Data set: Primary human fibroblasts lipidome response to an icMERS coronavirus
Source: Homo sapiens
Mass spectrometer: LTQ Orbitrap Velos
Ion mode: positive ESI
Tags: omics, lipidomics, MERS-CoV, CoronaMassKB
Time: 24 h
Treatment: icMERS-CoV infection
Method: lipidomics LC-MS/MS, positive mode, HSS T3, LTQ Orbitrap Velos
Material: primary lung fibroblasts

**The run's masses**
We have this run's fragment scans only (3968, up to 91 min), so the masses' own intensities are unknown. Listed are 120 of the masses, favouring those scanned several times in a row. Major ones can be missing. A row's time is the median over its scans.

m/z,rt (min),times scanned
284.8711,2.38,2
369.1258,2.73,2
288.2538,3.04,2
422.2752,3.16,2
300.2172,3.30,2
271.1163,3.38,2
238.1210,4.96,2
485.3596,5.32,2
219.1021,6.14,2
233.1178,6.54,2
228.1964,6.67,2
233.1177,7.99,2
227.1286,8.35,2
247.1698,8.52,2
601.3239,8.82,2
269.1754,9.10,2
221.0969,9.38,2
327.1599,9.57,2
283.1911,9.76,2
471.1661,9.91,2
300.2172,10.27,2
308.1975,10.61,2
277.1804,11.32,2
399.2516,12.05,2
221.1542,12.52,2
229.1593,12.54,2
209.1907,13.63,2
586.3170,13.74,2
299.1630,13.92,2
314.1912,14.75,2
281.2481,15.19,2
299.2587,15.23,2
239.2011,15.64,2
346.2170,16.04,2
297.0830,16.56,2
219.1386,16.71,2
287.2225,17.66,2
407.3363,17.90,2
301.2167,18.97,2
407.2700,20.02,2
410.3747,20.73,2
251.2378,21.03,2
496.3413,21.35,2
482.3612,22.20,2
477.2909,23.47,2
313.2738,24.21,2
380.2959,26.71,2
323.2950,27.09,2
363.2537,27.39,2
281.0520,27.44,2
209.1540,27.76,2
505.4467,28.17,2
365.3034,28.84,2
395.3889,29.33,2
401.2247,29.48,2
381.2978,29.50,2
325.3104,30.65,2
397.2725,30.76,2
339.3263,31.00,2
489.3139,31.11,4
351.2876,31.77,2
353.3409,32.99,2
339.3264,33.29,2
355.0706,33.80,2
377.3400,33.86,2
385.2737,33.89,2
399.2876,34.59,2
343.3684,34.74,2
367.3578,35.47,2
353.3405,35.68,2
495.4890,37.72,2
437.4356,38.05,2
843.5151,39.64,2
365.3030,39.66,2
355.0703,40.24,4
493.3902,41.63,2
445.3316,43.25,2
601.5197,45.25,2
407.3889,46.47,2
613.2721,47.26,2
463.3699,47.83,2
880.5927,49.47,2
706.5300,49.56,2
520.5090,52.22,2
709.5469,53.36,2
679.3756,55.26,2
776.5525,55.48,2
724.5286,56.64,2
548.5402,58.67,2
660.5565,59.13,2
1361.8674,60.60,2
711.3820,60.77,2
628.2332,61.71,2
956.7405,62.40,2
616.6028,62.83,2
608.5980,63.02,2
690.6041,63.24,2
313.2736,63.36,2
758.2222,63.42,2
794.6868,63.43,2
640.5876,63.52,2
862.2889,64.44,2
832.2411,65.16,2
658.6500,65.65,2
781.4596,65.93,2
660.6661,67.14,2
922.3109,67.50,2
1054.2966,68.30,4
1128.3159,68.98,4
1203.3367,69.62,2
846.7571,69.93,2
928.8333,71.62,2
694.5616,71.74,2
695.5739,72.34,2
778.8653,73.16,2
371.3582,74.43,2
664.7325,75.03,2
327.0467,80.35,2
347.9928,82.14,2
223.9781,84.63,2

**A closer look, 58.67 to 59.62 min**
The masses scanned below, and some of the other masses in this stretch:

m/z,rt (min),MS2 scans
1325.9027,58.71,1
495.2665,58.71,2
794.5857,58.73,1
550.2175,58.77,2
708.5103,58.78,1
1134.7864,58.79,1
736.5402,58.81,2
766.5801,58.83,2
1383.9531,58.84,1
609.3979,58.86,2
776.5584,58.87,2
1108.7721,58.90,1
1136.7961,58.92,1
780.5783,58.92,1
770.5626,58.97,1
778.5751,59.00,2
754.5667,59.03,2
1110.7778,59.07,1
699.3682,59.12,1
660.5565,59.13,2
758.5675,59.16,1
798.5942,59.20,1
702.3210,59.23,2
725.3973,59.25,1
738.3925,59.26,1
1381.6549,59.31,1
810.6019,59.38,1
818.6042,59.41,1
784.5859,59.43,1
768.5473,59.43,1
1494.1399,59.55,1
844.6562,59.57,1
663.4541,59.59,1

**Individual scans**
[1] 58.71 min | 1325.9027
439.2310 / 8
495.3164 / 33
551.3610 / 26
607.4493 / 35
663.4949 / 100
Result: Tentative composition C84H127O8P2+. This ion alone may not settle the call. Much of the strong signal is not assigned to this ion.

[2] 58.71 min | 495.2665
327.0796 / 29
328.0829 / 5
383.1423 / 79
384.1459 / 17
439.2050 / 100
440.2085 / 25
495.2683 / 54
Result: Tentatively tris(4-tert-butylphenyl) phosphate, CC(C)(C)c1ccc(OP(=O)(Oc2ccc(C(C)(C)C)cc2)Oc2ccc(C(C)(C)C)cc2)cc1 or a related isomer (C30H39O4P, [M+H]+). Estimated probability 0.51. Class: Organic phosphoric acids and derivatives.
Candidates for C30H39O4P [M+H]+, with the chance of each: tris(4-tert-butylphenyl) phosphate, CC(C)(C)c1ccc(OP(=O)(Oc2ccc(C(C)(C)C)cc2)Oc2ccc(C(C)(C)C)cc2)cc1: 0.45; Tris(tert-butylphenyl) phosphate, CC(C)(C)c1ccccc1OP(=O)(Oc1ccccc1C(C)(C)C)Oc1ccccc1C(C)(C)C: 0.09; tris[4-(2-methylpropyl)phenyl] phosphate, CC(C)Cc1ccc(OP(=O)(Oc2ccc(CC(C)C)cc2)Oc2ccc(CC(C)C)cc2)cc1: 0.06; other: 0.40
Peaks: m/z 495.2683 C30H40O4P+ precursor; m/z 439.2050 C26H32O4P+; m/z 383.1423 C22H24O4P+; m/z 327.0796 C18H16O4P+

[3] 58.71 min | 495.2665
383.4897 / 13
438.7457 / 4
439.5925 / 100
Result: The ion is C30H40O4P+. A better scan would help confirm this. Much of the strong signal is not assigned to this ion.

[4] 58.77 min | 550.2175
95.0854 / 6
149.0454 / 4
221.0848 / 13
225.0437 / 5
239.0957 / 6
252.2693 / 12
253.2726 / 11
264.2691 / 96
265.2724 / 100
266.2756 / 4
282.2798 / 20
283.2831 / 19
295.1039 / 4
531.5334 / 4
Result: Likely siloxane background ion. A better scan would help confirm this. Estimated probability 0.93.

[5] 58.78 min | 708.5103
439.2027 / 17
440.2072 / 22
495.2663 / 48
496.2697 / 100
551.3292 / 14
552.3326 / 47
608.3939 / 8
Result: Ranked ion formulas (unconfirmed): C37H76NO7P2+ 0.34. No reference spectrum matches.

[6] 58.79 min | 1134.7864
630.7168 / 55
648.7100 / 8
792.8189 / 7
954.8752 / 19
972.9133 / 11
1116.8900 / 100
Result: Tentative composition C60H112NO18+. A better scan would help confirm this. Much of the strong signal is not assigned to this ion.

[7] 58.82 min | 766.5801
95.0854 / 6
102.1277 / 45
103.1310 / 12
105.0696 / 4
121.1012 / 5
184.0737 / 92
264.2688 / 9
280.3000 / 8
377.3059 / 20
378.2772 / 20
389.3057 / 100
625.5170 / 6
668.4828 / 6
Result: Small ions: 121.1012 C9H13+, 102.1277 C6H16N+, 95.0854 C7H11+. No formula scored well. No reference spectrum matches.

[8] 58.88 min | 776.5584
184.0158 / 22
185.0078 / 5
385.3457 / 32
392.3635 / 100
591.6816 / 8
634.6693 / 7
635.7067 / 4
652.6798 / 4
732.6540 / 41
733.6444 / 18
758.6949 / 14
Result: Tentatively the lipid PE 40:5 (C45H80NO8P, [M+H-H2O]+). Estimated probability 0.51.
Peaks: m/z 385.3457 C27H45O+; m/z 184.0158 C7H7NO3P+

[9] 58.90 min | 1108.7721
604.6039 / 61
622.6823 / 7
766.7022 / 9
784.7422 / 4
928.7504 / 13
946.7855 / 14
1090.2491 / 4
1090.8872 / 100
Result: Tentative composition C58H110NO18+. Much of the strong signal is not assigned to this ion.

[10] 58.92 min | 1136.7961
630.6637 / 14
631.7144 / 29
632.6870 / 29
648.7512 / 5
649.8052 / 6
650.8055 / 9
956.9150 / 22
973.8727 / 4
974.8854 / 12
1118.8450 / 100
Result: Tentative composition C60H112NO18+. The selected precursor is its M+2 isotope peak.

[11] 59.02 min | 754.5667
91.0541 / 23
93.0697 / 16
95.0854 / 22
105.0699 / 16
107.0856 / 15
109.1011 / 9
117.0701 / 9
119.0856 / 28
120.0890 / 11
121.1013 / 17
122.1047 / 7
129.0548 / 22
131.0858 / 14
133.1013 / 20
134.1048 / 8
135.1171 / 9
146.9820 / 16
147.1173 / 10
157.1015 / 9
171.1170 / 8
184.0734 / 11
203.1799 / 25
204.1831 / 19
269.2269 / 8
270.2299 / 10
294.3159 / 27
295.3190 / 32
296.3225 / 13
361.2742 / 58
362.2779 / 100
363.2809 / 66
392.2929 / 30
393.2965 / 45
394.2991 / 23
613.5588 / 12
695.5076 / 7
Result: Small ions: 171.1170 C13H15+, 157.1015 C12H13+, 147.1173 C11H15+, 135.1171 C10H15+, 133.1013 C10H13+, 131.0858 C10H11+, 129.0548 C6H9O3+, 121.1013 C9H13+, 119.0856 C9H11+, 117.0701 C9H9+, 109.1011 C8H13+, 107.0856 C8H11+, 105.0699 C8H9+, 95.0854 C7H11+, 93.0697 C7H9+, 91.0541 C7H7+. No formula scored well. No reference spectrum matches.

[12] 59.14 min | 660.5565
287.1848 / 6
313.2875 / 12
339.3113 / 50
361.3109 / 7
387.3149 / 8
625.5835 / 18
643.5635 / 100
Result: Tentative composition C41H74NO5+. A better scan would help confirm this. Much of the strong signal is not assigned to this ion.

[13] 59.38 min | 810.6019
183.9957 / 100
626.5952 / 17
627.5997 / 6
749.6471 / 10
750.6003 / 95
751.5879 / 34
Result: Lipid PC 38:4 (C46H84NO8P, [M+H]+); chains and positions are not fixed. Estimated probability 0.91.
Peaks: m/z 751.5879 C44H82NO6P+•

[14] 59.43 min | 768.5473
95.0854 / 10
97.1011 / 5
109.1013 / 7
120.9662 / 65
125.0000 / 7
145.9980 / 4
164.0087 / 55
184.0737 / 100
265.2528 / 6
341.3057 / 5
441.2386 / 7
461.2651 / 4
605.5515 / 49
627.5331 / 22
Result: Small ions: 109.1013 C8H13+, 95.0854 C7H11+. No formula scored well. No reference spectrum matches.

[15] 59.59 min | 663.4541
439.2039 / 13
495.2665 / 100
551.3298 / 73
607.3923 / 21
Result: [M+H]+ of C42H63O4P, probably Tris(2,4-di-tert-butylphenyl)phosphate, CC(C)(C)c1ccc(OP(=O)(Oc2ccc(C(C)(C)C)cc2C(C)(C)C)Oc2ccc(C(C)(C)C)cc2C(C)(C)C)c(C(C)(C)C)c1. Estimated probability 0.80. Class: Organic phosphoric acids and derivatives.
Candidates for C42H63O4P [M+H]+, with the chance of each: Tris(2,4-di-tert-butylphenyl)phosphate, CC(C)(C)c1ccc(OP(=O)(Oc2ccc(C(C)(C)C)cc2C(C)(C)C)Oc2ccc(C(C)(C)C)cc2C(C)(C)C)c(C(C)(C)C)c1: 0.80; tris(3,5-ditert-butylphenyl) phosphate, CC(C)(C)c1cc(OP(=O)(Oc2cc(C(C)(C)C)cc(C(C)(C)C)c2)Oc2cc(C(C)(C)C)cc(C(C)(C)C)c2)cc(C(C)(C)C)c1: 0.04; other: 0.16
Peaks: m/z 607.3923 C38H56O4P+; m/z 551.3298 C34H48O4P+; m/z 495.2665 C30H40O4P+; m/z 439.2039 C26H32O4P+

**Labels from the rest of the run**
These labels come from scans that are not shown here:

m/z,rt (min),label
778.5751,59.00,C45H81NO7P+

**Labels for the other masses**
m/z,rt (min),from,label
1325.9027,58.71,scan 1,tentatively C84H127O8P2+ (the spectrum may be mixed)
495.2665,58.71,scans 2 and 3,"tentatively tris(4-tert-butylphenyl) phosphate or an isomer, C30H39O4P [M+H]+, usually a lab contaminant"
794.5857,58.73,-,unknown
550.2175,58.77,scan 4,probably a siloxane background ion
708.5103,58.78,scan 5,unknown
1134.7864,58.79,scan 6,tentatively C60H112NO18+ (the spectrum may be mixed)
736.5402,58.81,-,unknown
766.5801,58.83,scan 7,unknown
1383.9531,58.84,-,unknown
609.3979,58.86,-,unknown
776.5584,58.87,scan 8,"tentatively PE 40:5, C45H80NO8P [M+H-H2O]+"
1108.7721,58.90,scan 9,tentatively C58H110NO18+ (the spectrum may be mixed)
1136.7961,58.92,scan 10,perhaps an isotope peak of C60H112NO18+
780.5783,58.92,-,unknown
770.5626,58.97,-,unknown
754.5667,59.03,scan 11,unknown
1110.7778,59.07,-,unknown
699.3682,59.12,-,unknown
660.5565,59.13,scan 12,tentatively C41H74NO5+ (the spectrum may be mixed)
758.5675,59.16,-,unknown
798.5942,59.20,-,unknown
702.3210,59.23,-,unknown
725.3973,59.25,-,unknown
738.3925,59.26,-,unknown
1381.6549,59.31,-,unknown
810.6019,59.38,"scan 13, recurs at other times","PC 38:4, C46H84NO8P [M+H]+ (perhaps background, or a peak's tail)"
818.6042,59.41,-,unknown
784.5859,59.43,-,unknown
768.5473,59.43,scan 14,unknown
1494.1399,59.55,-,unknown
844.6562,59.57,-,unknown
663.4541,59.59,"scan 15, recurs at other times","likely Tris(2,4-di-tert-butylphenyl)phosphate, C42H63O4P [M+H]+, usually a lab contaminant (perhaps background, or a peak's tail)"